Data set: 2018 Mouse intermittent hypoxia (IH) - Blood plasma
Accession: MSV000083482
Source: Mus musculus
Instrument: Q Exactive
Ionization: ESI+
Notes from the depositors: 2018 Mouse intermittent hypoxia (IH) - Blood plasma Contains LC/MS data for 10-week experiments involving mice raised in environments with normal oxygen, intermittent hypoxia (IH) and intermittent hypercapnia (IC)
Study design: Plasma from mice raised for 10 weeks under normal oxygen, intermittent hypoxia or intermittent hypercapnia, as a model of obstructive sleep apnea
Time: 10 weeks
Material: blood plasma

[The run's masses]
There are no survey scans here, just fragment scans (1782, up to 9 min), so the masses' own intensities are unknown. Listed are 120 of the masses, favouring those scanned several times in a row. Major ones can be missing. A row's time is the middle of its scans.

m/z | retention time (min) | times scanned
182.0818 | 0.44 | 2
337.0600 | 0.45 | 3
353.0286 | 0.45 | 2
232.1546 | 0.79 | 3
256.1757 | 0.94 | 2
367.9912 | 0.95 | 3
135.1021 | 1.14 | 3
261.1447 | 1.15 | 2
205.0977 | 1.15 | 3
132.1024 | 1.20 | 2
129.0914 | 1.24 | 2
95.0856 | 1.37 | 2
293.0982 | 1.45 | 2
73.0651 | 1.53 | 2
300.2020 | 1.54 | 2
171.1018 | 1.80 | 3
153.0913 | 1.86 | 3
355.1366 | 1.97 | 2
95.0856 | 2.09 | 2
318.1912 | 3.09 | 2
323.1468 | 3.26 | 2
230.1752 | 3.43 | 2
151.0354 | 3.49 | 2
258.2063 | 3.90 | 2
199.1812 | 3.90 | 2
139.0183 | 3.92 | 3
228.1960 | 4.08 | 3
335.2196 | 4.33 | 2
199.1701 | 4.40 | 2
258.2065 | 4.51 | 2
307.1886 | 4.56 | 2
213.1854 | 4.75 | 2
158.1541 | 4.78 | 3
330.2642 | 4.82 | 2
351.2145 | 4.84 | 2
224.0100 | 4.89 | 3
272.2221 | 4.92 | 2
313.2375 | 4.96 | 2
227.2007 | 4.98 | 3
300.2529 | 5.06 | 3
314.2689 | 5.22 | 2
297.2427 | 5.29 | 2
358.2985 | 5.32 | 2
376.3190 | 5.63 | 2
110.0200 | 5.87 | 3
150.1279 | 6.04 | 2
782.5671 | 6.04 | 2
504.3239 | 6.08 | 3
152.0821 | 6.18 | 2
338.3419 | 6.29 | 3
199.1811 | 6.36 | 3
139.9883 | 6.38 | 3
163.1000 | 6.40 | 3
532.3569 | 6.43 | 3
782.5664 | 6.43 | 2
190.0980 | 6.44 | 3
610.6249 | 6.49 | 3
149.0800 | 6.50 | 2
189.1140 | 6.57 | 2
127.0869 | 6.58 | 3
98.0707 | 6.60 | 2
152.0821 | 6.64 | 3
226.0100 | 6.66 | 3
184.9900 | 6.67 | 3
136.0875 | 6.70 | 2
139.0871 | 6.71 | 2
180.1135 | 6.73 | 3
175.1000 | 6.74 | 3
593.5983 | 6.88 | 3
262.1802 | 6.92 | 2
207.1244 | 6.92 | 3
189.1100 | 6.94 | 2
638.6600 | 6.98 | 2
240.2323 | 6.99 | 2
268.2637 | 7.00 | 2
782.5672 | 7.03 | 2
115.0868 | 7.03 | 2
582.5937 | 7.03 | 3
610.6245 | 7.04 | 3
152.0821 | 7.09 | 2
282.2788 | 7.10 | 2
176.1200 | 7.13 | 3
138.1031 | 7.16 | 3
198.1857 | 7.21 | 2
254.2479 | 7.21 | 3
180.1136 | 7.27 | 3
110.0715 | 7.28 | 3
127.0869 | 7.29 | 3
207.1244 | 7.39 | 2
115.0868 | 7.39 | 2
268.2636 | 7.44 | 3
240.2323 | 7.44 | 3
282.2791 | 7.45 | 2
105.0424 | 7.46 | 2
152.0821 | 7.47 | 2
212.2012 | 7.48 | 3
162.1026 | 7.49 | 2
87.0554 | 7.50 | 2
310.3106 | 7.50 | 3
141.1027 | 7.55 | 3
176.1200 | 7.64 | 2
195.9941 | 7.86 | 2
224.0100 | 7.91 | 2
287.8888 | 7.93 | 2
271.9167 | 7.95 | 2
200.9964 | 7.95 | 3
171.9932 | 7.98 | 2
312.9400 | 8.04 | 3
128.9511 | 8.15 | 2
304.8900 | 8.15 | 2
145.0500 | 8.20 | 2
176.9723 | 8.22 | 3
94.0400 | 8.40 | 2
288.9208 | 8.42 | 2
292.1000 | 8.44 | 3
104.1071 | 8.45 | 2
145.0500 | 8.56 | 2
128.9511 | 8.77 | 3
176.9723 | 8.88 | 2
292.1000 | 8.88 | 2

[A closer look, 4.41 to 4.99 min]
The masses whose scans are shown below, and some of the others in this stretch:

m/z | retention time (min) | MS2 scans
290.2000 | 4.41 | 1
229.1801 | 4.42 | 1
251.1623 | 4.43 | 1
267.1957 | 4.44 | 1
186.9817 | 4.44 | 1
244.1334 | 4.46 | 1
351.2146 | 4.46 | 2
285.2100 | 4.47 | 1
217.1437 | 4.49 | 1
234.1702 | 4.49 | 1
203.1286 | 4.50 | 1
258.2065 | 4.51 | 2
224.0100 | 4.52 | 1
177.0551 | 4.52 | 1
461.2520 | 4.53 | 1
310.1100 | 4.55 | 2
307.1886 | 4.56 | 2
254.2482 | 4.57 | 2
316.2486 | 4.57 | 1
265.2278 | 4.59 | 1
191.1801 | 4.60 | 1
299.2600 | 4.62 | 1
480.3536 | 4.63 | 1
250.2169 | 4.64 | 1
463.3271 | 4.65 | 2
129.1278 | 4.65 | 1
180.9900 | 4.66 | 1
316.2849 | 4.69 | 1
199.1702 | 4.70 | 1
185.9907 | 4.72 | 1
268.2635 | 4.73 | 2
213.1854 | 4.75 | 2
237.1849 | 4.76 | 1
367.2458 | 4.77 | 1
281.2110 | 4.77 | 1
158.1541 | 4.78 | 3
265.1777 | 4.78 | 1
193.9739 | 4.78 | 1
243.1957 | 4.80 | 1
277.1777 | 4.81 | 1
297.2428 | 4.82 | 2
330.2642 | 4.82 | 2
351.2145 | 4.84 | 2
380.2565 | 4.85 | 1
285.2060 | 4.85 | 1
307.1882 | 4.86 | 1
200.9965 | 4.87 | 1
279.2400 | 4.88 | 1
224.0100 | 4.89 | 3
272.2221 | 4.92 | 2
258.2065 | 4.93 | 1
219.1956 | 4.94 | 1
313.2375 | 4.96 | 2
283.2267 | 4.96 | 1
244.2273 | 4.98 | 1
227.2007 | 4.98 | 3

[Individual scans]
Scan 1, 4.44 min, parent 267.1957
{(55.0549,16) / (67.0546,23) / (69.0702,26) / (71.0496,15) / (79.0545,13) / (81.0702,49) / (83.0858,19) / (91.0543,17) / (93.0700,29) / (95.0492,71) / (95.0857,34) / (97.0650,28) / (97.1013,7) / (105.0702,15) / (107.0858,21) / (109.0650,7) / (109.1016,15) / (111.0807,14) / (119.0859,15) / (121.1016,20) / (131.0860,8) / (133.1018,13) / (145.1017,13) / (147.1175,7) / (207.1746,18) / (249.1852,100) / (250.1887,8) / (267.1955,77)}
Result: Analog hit: FA 18:1;O2 | [M+H-H2O]+ | delta -30.0470 | -C2H6. Ion formula C16H27O3+. The link is tentative.
Peak assignments:
55.0549: C4H7+
67.0546: C5H7+
69.0702: C5H9+
71.0496: C4H7O+
79.0545: C6H7+
81.0702: C6H9+
83.0858: C6H11+
91.0543: C7H7+
93.0700: C7H9+
95.0492: C6H7O+
95.0857: C7H11+
97.0650: C6H9O+
97.1013: C7H13+
105.0702: C8H9+
107.0858: C8H11+
109.0650: C7H9O+
109.1016: C8H13+
111.0807: C7H11O+
119.0859: C9H11+
121.1016: C9H13+
131.0860: C10H11+
133.1018: C10H13+
145.1017: C11H13+
147.1175: C11H15+
249.1852: C16H25O2+ (H2O lost)
267.1955: C16H27O3+ precursor

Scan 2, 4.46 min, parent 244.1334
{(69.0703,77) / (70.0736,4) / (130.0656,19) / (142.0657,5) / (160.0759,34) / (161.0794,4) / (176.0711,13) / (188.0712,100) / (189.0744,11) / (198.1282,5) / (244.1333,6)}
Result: Likely formula C15H17NO2 ([M+H]+, ion C15H18NO2+). Confidence 0.99. Class: Indoles and derivatives.
Peak assignments:
69.0703: C5H9+
130.0656: C9H8N+
142.0657: C10H8N+
160.0759: C10H10NO+ (C5H8O lost)
176.0711: C10H10NO2+ (C5H8 lost)
188.0712: C11H10NO2+ (C4H8 lost)
198.1282: C14H16N+ (CH2O2 lost)
244.1333: C15H18NO2+ precursor
Candidates for C15H17NO2 [M+H]+, with the chance of each:
0.10 Monaprenylindole A, CC(C)=CCc1ccc2c(CC(=O)O)c[nH]c2c1
0.06 CC(C)=CCOC(=O)Cc1c[nH]c2ccccc12 (in silico)
0.84 other

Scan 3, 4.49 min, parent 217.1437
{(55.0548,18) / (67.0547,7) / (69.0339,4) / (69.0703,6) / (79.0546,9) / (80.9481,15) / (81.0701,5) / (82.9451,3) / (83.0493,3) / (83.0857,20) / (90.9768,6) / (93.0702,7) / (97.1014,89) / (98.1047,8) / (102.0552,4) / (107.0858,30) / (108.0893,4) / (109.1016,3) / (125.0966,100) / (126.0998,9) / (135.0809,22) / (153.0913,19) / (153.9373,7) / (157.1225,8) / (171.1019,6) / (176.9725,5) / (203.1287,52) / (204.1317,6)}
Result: Tentatively Dimethyl azelate, COC(=O)CCCCCCCC(=O)OC (C11H20O4, [M+H]+). Confidence 0.70. Class: Fatty Acyls.
Peak assignments:
55.0548: C4H7+
67.0547: C5H7+
69.0339: C4H5O+
69.0703: C5H9+
79.0546: C6H7+
81.0701: C6H9+
83.0857: C6H11+
93.0702: C7H9+
97.1014: C7H13+
107.0858: C8H11+
125.0966: C8H13O+ (C3H8O3 lost)
135.0809: C9H11O+
153.0913: C9H13O2+
157.1225: C9H17O2+ (C2H4O2 lost)
171.1019: C9H15O3+ (C2H6O lost)
203.1287: C10H19O4+ (CH2 lost)
Candidates for C11H20O4 [M+H]+, with the chance of each:
0.70 Dimethyl azelate, COC(=O)CCCCCCCC(=O)OC
0.04 10-Methoxy-10-oxodecanoic acid, COC(=O)CCCCCCCCC(=O)O
0.26 other

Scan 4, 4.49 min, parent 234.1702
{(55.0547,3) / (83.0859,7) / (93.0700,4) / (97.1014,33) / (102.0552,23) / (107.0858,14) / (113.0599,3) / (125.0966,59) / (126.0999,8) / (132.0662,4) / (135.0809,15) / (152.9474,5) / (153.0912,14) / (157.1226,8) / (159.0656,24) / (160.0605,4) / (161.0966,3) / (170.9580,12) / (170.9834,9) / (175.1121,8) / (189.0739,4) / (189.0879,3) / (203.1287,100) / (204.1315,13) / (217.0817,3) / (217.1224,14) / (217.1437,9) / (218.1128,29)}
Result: Comes out with scan 3, and the two masses fit one molecule, C11H20O4, as [M+H]+ there and [M+NH4]+ here. So this ion is probably C11H24NO4+.
Peak assignments:
83.0859: C6H11+
97.1014: C7H13+
107.0858: C8H11+
125.0966: C8H13O+
135.0809: C9H11O+
153.0912: C9H13O2+
157.1226: C9H17O2+ (C2H7NO2 lost)
203.1287: C10H19O4+ (CH5N lost)
217.1437: C11H21O4+ (NH3 lost)

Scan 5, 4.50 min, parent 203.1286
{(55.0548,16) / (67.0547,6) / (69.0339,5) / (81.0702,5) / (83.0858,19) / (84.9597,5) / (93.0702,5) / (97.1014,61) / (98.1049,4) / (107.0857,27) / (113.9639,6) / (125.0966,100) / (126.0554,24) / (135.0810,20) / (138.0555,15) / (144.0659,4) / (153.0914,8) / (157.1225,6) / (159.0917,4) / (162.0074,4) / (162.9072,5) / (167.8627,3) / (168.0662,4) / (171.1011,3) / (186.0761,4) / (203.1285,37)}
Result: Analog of Azelaic acid (O=C(O)CCCCCCCC(=O)O); mass difference +14.0157, +CH2. So [M+H]+ of C10H18O4. Reads as one more CH2 (methylated form or homolog). Treat the relationship as a lead only.
Peak assignments:
55.0548: C4H7+
67.0547: C5H7+
69.0339: C4H5O+
81.0702: C6H9+
83.0858: C6H11+
93.0702: C7H9+
97.1014: C7H13+
107.0857: C8H11+
125.0966: C8H13O+ (C2H6O3 lost)
135.0810: C9H11O+
153.0914: C9H13O2+
157.1225: C9H17O2+ (CH2O2 lost)
171.1011: C9H15O3+ (CH4O lost)
203.1285: C10H19O4+ precursor

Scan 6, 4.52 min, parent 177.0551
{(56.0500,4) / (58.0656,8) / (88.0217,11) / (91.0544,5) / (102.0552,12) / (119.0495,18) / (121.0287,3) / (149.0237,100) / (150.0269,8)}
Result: Ion formula C10H9O3+; adduct and structure open. May be an in-source fragment. Confidence 0.95.
Peak assignments:
91.0544: C7H7+ (C3H2O3 lost)
119.0495: C8H7O+ (C2H2O2 lost)
149.0237: C8H5O3+ (C2H4 lost)

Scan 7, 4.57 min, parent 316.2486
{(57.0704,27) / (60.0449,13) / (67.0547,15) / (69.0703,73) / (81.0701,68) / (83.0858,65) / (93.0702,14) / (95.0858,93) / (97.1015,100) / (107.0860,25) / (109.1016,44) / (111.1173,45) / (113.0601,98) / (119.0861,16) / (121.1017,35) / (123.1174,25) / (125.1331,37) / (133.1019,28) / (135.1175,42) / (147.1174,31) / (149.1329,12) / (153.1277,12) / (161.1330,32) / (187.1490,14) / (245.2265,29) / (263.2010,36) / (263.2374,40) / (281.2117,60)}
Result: Ion formula C17H34NO4+; adduct and structure open. Confidence 1.00.
Peak assignments:
57.0704: C4H9+
67.0547: C5H7+
69.0703: C5H9+
81.0701: C6H9+
83.0858: C6H11+
93.0702: C7H9+
95.0858: C7H11+
97.1015: C7H13+
107.0860: C8H11+
109.1016: C8H13+
111.1173: C8H15+
113.0601: C6H9O2+
119.0861: C9H11+
121.1017: C9H13+
123.1174: C9H15+
125.1331: C9H17+
133.1019: C10H13+
135.1175: C10H15+
147.1174: C11H15+
149.1329: C11H17+
153.1277: C10H17O+
161.1330: C12H17+
187.1490: C14H19+
263.2010: C17H27O2+ (2 H2O + NH3 lost)
281.2117: C17H29O3+ (H2O + NH3 lost)

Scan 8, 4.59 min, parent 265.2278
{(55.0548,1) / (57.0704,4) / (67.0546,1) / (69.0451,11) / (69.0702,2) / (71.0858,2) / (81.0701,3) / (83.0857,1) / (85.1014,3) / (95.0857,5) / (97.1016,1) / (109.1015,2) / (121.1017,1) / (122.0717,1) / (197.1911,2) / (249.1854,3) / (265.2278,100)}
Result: Likely formula C16H28N2O ([M+H]+, ion C16H29N2O+). Confidence 0.86.
Peak assignments:
55.0548: C4H7+
57.0704: C4H9+
67.0546: C5H7+
69.0451: C3H5N2+
69.0702: C5H9+
71.0858: C5H11+
81.0701: C6H9+
83.0857: C6H11+
85.1014: C6H13+
95.0857: C7H11+
97.1016: C7H13+
109.1015: C8H13+
121.1017: C9H13+
197.1911: C13H25O+ (C3H4N2 lost)
265.2278: C16H29N2O+ precursor
Candidates for C16H28N2O [M+H]+, with the chance of each:
0.09 CCCCCCCCCCC(=O)CCn1ccnc1 (in silico)
0.09 1-imidazol-1-yltridecan-1-one, CCCCCCCCCCCCC(=O)n1ccnc1
0.82 other

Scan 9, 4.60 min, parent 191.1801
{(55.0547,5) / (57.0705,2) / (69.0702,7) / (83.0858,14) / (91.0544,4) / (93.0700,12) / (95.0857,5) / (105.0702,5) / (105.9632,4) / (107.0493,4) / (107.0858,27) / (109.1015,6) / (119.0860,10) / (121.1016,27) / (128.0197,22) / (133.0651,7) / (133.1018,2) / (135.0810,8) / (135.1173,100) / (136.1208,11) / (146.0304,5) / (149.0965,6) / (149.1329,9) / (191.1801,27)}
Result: Ion formula C14H23+; adduct and structure open. Confidence 1.00.
Peak assignments:
55.0547: C4H7+
69.0702: C5H9+
83.0858: C6H11+
91.0544: C7H7+
93.0700: C7H9+ (C7H14 lost)
95.0857: C7H11+ (C7H12 lost)
105.0702: C8H9+ (C6H14 lost)
107.0858: C8H11+ (C6H12 lost)
109.1015: C8H13+ (C6H10 lost)
119.0860: C9H11+ (C5H12 lost)
121.1016: C9H13+ (C5H10 lost)
135.1173: C10H15+ (C4H8 lost)
149.1329: C11H17+ (C3H6 lost)
191.1801: C14H23+ precursor

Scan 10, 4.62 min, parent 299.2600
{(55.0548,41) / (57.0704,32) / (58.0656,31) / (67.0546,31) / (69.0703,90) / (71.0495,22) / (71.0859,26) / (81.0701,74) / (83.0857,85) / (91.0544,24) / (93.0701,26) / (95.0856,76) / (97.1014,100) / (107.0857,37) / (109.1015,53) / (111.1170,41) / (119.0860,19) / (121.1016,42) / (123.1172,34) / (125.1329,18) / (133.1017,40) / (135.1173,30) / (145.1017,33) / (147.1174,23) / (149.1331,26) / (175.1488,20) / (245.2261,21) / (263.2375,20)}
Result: Ion formula C18H35O3+; adduct and structure open. Confidence 1.00.
Peak assignments:
55.0548: C4H7+
57.0704: C4H9+
67.0546: C5H7+
69.0703: C5H9+
71.0495: C4H7O+
71.0859: C5H11+
81.0701: C6H9+
83.0857: C6H11+
91.0544: C7H7+
93.0701: C7H9+
95.0856: C7H11+
97.1014: C7H13+
107.0857: C8H11+
109.1015: C8H13+
111.1170: C8H15+
119.0860: C9H11+
121.1016: C9H13+
123.1172: C9H15+
125.1329: C9H17+
133.1017: C10H13+
135.1173: C10H15+
145.1017: C11H13+
147.1174: C11H15+
149.1331: C11H17+
245.2261: C18H29+ (3 H2O lost)
263.2375: C18H31O+ (2 H2O lost)

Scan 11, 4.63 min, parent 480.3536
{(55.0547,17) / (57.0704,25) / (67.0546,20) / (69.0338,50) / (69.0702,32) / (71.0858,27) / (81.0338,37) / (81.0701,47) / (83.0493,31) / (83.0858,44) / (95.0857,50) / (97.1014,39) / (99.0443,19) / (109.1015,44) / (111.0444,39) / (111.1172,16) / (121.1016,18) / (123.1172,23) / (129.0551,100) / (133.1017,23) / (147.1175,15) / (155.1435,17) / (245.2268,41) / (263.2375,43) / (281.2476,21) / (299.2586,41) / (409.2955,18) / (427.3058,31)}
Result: Likely formula C24H46O8 ([M+NH4]+, ion C24H50NO8+). Confidence 1.00. Class: Fatty Acyls.
Peak assignments:
55.0547: C4H7+
57.0704: C4H9+
67.0546: C5H7+
69.0338: C4H5O+
69.0702: C5H9+
71.0858: C5H11+
81.0338: C5H5O+
81.0701: C6H9+
83.0493: C5H7O+
83.0858: C6H11+
95.0857: C7H11+
97.1014: C7H13+
99.0443: C5H7O2+
109.1015: C8H13+
111.0444: C6H7O2+
111.1172: C8H15+
121.1016: C9H13+
123.1172: C9H15+
129.0551: C6H9O3+
133.1017: C10H13+
147.1175: C11H15+
155.1435: C10H19O+
245.2268: C18H29+
263.2375: C18H31O+
299.2586: C18H35O3+
409.2955: C24H41O5+
427.3058: C24H43O6+ (2 H2O + NH3 lost)

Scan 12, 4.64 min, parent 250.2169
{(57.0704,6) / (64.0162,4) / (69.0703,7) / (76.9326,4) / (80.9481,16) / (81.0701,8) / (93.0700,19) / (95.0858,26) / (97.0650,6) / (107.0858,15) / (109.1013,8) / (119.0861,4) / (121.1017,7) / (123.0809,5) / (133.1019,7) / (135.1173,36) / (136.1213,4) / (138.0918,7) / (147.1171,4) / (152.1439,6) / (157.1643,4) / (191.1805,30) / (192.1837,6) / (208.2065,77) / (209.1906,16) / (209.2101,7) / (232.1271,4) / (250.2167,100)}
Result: Ion formula C16H28NO+; adduct and structure open. Confidence 0.99.
Peak assignments:
57.0704: C4H9+
69.0703: C5H9+
81.0701: C6H9+
93.0700: C7H9+
95.0858: C7H11+
97.0650: C6H9O+
107.0858: C8H11+
109.1013: C8H13+
119.0861: C9H11+
121.1017: C9H13+
123.0809: C8H11O+
133.1019: C10H13+
135.1173: C10H15+
138.0918: C8H12NO+
147.1171: C11H15+
152.1439: C10H18N+ (C6H10O lost)
191.1805: C14H23+ (C2H5NO lost)
208.2065: C14H26N+ (C2H2O lost)
209.1906: C14H25O+ (C2H3N lost)
250.2167: C16H28NO+ precursor

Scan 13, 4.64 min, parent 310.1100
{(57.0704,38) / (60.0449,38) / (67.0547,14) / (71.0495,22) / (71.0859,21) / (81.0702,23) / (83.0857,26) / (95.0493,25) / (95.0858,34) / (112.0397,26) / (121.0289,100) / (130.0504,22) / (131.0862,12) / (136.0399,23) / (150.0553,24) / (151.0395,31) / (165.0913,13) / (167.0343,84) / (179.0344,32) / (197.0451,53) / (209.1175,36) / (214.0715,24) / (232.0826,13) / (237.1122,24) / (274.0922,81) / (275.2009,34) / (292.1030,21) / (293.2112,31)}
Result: Fragments with one fitting formula: 131.0862 C10H11+, 130.0504 C5H8NO3+, 112.0397 C5H6NO2+, 95.0858 C7H11+, 95.0493 C6H7O+, 83.0857 C6H11+, 81.0702 C6H9+, 71.0859 C5H11+, 71.0495 C4H7O+, 67.0547 C5H7+, 60.0449 C2H6NO+, 57.0704 C4H9+.

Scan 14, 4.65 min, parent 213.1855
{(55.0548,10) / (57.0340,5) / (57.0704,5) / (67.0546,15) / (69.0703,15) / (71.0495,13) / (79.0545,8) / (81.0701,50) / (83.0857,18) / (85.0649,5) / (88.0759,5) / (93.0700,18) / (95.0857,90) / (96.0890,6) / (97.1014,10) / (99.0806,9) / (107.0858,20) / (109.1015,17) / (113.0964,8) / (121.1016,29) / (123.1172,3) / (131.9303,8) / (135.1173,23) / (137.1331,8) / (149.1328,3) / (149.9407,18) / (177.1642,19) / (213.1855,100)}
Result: Likely formula C13H24O2 ([M+H]+, ion C13H25O2+). Confidence 0.91.
Peak assignments:
55.0548: C4H7+
57.0340: C3H5O+
57.0704: C4H9+
67.0546: C5H7+
69.0703: C5H9+
71.0495: C4H7O+
79.0545: C6H7+
81.0701: C6H9+
83.0857: C6H11+
85.0649: C5H9O+
93.0700: C7H9+
95.0857: C7H11+
97.1014: C7H13+
99.0806: C6H11O+
107.0858: C8H11+
109.1015: C8H13+
113.0964: C7H13O+
135.1173: C10H15+
137.1331: C10H17+ (C3H8O2 lost)
177.1642: C13H21+ (2 H2O lost)
213.1855: C13H25O2+ precursor

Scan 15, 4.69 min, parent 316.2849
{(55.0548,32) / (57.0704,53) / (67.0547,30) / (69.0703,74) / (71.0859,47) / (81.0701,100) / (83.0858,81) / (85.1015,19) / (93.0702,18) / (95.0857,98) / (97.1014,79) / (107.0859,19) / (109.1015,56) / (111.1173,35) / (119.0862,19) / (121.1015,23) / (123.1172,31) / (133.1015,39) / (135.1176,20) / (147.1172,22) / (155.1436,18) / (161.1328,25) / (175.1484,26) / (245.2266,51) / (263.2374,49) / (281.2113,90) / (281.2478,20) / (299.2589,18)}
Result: Likely formula C18H34O3 ([M+NH4]+, ion C18H38NO3+). Confidence 0.79.
Peak assignments:
55.0548: C4H7+
57.0704: C4H9+
67.0547: C5H7+
69.0703: C5H9+
71.0859: C5H11+
81.0701: C6H9+
83.0858: C6H11+
85.1015: C6H13+
93.0702: C7H9+
95.0857: C7H11+
97.1014: C7H13+
107.0859: C8H11+
109.1015: C8H13+
111.1173: C8H15+
119.0862: C9H11+
121.1015: C9H13+
123.1172: C9H15+
133.1015: C10H13+
135.1176: C10H15+
147.1172: C11H15+
155.1436: C10H19O+
161.1328: C12H17+
245.2266: C18H29+
263.2374: C18H31O+ (2 H2O + NH3 lost)
281.2478: C18H33O2+ (H2O + NH3 lost)
299.2589: C18H35O3+ (NH3 lost)

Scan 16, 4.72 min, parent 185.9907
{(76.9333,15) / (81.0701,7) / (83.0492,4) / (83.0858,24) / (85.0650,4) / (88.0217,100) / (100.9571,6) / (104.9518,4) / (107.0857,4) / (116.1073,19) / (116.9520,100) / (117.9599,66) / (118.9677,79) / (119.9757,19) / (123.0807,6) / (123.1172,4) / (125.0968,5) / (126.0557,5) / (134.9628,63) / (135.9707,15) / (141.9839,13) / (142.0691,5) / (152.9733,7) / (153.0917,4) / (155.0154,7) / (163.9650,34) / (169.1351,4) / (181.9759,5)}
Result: Likely inorganic or metal-containing ion. Confidence 0.80.

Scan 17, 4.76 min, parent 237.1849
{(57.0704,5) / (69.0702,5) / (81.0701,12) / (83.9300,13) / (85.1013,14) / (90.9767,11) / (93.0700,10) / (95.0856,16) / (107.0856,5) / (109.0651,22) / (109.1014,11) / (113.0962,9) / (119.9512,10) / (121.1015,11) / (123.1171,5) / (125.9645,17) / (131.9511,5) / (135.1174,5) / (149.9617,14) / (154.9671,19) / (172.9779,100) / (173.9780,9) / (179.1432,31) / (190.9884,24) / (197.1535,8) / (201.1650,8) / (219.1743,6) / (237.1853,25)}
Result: Ion formula C15H25O2+; adduct and structure open. Much of the strong signal is not assigned to this ion.

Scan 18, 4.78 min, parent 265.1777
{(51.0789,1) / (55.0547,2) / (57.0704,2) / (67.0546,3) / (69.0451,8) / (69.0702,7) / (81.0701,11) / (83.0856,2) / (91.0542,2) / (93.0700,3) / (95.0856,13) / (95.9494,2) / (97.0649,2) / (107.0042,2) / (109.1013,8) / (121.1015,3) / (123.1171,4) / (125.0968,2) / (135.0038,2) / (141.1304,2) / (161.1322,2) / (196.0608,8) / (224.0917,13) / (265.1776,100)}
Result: Ion formula C14H26NaO3+; adduct and structure open. This ion alone may not settle the call. Confidence 0.97.
Peak assignments:
55.0547: C4H7+
57.0704: C4H9+
67.0546: C5H7+
69.0702: C5H9+
81.0701: C6H9+
83.0856: C6H11+
91.0542: C7H7+
93.0700: C7H9+
95.0856: C7H11+
97.0649: C6H9O+
109.1013: C8H13+
121.1015: C9H13+
123.1171: C9H15+
125.0968: C8H13O+
161.1322: C12H17+
265.1776: C14H26NaO3+ precursor

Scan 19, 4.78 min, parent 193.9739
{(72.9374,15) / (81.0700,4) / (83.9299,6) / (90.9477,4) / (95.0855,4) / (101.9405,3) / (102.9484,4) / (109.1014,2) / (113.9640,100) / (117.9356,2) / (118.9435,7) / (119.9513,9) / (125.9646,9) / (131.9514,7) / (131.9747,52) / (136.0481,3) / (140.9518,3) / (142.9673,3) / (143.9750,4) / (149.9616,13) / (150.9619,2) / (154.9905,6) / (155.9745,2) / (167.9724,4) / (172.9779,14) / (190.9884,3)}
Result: Likely inorganic or metal-containing ion. Confidence 0.80.

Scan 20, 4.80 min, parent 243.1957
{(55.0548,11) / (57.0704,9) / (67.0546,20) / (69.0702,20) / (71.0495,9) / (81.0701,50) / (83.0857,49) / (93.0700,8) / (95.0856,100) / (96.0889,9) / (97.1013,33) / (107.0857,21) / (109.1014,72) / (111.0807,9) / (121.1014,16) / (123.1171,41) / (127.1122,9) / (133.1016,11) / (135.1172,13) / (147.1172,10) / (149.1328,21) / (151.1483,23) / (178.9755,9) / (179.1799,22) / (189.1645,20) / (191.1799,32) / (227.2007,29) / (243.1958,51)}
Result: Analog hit: FA 18:2;O | [M+H]+ | delta -54.0470 | -C4H6. Formula C14H26O3, [M+H]+. The formula is firmer than the structure.
Peak assignments:
55.0548: C4H7+
57.0704: C4H9+
67.0546: C5H7+
69.0702: C5H9+
71.0495: C4H7O+
81.0701: C6H9+
83.0857: C6H11+
93.0700: C7H9+
95.0856: C7H11+
97.1013: C7H13+
107.0857: C8H11+
109.1014: C8H13+
111.0807: C7H11O+
121.1014: C9H13+
123.1171: C9H15+
133.1016: C10H13+
147.1172: C11H15+
149.1328: C11H17+
189.1645: C14H21+ (3 H2O lost)
243.1958: C14H27O3+ precursor

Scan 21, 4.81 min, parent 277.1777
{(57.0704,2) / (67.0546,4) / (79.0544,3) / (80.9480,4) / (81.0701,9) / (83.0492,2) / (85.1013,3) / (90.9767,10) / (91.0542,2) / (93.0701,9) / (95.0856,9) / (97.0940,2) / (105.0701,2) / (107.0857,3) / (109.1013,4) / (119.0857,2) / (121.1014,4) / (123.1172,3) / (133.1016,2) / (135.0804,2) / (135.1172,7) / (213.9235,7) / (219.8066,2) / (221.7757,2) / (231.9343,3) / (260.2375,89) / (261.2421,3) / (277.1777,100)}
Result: Ion formula C15H26NaO3+; adduct and structure open. This ion alone may not settle the call.

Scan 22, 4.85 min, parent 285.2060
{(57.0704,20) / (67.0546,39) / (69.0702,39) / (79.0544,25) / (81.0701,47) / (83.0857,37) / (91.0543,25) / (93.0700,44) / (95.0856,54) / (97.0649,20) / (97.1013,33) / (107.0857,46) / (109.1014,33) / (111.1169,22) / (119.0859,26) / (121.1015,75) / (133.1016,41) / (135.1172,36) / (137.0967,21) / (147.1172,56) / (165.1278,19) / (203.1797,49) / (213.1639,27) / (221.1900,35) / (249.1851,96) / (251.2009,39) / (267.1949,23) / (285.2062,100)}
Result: Level 3: related to the [M+H]+ ion of Nephromopsic acid, CCCCCCCCCCCCCC1OC(=O)C(C)C1C(=O)O, with -C3H6 (-42.0470 Da). That gives C16H28O4 ([M+H]+). The link is tentative.
Peak assignments:
57.0704: C4H9+
67.0546: C5H7+
69.0702: C5H9+
79.0544: C6H7+
81.0701: C6H9+
83.0857: C6H11+
91.0543: C7H7+
93.0700: C7H9+
95.0856: C7H11+
97.0649: C6H9O+
97.1013: C7H13+
107.0857: C8H11+
109.1014: C8H13+
111.1169: C8H15+
119.0859: C9H11+
121.1015: C9H13+
133.1016: C10H13+
135.1172: C10H15+
137.0967: C9H13O+
147.1172: C11H15+
203.1797: C15H23+
221.1900: C15H25O+ (CH2O2 + H2O lost)
249.1851: C16H25O2+ (2 H2O lost)
267.1949: C16H27O3+ (H2O lost)
285.2062: C16H29O4+ precursor

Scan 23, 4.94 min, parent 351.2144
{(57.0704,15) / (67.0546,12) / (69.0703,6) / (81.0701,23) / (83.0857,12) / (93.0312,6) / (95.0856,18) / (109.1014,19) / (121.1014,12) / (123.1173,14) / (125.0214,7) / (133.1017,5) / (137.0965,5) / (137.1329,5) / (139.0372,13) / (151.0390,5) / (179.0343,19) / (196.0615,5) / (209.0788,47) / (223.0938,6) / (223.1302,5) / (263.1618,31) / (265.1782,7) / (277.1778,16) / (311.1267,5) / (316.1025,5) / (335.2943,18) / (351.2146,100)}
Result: Likely formula C18H32O5 ([M+Na]+, ion C18H32NaO5+). Confidence 0.90.
Peak assignments:
57.0704: C4H9+
67.0546: C5H7+
69.0703: C5H9+
81.0701: C6H9+
83.0857: C6H11+
93.0312: C4H6NaO+
95.0856: C7H11+
109.1014: C8H13+
121.1014: C9H13+
123.1173: C9H15+
125.0214: C4H6NaO3+
133.1017: C10H13+
137.0965: C9H13O+
137.1329: C10H17+
139.0372: C5H8NaO3+
151.0390: C8H7O3+
209.0788: C9H14NaO4+
223.0938: C10H16NaO4+
223.1302: C11H20NaO3+
263.1618: C14H24NaO3+ (C4H8O2 lost)
265.1782: C14H26NaO3+ (C4H6O2 lost)
277.1778: C15H26NaO3+ (C3H6O2 lost)
351.2146: C18H32NaO5+ precursor

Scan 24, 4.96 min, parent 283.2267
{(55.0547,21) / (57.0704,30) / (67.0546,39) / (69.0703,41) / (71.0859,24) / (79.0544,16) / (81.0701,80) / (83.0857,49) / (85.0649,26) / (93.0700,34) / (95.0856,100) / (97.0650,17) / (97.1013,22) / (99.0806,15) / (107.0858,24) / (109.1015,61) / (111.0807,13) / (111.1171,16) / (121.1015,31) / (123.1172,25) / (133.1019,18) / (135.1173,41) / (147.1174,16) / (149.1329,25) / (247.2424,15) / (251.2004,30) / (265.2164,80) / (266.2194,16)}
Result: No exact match. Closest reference: FA 16:1 ([M+H-H2O]+ 237.2213), shifted by +46.0055 (+CH2O2). Ion formula C17H31O3+. The scaffold is a hypothesis.
Peak assignments:
55.0547: C4H7+
57.0704: C4H9+
67.0546: C5H7+
69.0703: C5H9+
71.0859: C5H11+
79.0544: C6H7+
81.0701: C6H9+
83.0857: C6H11+
85.0649: C5H9O+
93.0700: C7H9+
95.0856: C7H11+
97.0650: C6H9O+
97.1013: C7H13+
99.0806: C6H11O+
107.0858: C8H11+
109.1015: C8H13+
111.0807: C7H11O+
111.1171: C8H15+
121.1015: C9H13+
123.1172: C9H15+
133.1019: C10H13+
135.1173: C10H15+
149.1329: C11H17+
265.2164: C17H29O2+ (H2O lost)

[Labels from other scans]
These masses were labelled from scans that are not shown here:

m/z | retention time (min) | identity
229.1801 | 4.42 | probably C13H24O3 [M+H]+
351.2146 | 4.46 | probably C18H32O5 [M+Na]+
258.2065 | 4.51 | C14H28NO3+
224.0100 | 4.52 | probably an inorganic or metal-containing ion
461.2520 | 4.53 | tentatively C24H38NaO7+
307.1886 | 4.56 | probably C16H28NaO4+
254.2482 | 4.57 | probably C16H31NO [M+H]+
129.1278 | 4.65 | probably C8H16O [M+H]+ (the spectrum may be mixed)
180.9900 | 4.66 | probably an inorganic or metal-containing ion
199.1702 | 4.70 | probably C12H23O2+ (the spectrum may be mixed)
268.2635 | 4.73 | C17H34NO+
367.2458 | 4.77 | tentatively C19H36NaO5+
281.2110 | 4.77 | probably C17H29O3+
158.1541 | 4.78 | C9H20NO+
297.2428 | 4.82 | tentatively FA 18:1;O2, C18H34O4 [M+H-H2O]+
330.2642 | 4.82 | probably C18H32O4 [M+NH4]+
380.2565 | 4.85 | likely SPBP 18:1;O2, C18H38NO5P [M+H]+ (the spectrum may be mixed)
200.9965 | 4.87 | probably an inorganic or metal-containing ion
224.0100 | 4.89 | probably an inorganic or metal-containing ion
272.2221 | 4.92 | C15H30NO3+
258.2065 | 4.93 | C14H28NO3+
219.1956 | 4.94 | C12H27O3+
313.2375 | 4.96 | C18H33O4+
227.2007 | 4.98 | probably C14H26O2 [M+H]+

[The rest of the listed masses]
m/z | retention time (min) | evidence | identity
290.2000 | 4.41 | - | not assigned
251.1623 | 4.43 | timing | probably [M+Na]+ of the molecule that gives 229.1801 (C13H24O3)
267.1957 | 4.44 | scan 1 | C16H27O3+
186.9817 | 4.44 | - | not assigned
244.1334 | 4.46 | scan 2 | probably C15H17NO2 [M+H]+
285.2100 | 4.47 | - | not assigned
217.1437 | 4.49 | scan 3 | tentatively Dimethyl azelate, C11H20O4 [M+H]+
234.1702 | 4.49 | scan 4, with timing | probably [M+NH4]+ of the molecule that gives 217.1437 (tentatively Dimethyl azelate)
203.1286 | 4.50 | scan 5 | probably C10H18O4 [M+H]+
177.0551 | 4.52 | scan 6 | probably C10H9O3+
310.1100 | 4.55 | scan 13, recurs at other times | not assigned (perhaps background, or a peak's tail)
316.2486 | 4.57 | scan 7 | C17H34NO4+
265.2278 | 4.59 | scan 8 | probably C16H28N2O [M+H]+
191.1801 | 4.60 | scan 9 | C14H23+
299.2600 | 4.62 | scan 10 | C18H35O3+
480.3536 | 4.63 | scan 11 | probably C24H46O8 [M+NH4]+
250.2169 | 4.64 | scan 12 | C16H28NO+
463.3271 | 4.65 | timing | probably [M+H]+ of the molecule that gives 480.3536 (C24H46O8)
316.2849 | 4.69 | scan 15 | probably C18H34O3 [M+NH4]+
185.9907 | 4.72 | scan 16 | probably an inorganic or metal-containing ion
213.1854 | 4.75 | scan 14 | probably C13H24O2 [M+H]+
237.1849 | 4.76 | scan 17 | probably C15H25O2+ (the spectrum may be mixed)
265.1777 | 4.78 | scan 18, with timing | probably [M+Na]+ of the molecule that gives 243.1957 (C14H26O3)
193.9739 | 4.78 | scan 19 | probably an inorganic or metal-containing ion
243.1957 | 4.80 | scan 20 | probably C14H26O3 [M+H]+
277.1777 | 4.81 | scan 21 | probably C15H26NaO3+
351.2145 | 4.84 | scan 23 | probably C18H32O5 [M+Na]+
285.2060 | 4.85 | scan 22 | probably C16H28O4 [M+H]+
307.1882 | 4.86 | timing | probably [M+Na]+ of the molecule that gives 285.2060 (C16H28O4)
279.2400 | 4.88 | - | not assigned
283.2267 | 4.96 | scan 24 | C17H31O3+
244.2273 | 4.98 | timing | probably [M+NH4]+ of the molecule that gives 227.2007 (C14H26O2)

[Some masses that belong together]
- At 4.42 min, 2 masses probably come from one molecule, C13H24O3: 229.1801 [M+H]+ and 251.1623 [M+Na]+.
- At 4.49 min, 2 masses probably come from one molecule, tentatively Dimethyl azelate (C11H20O4): 217.1437 [M+H]+ and 234.1702 [M+NH4]+.
- At 4.63 min, 2 masses probably come from one molecule, C24H46O8: 480.3536 [M+NH4]+ and 463.3271 [M+H]+.
- At 4.80 min, 2 masses probably come from one molecule, C14H26O3: 243.1957 [M+H]+ and 265.1777 [M+Na]+.
- At 4.85 min, 2 masses probably come from one molecule, C16H28O4: 285.2060 [M+H]+ and 307.1882 [M+Na]+.
- At 4.98 min, 2 masses probably come from one molecule, C14H26O2: 227.2007 [M+H]+ and 244.2273 [M+NH4]+.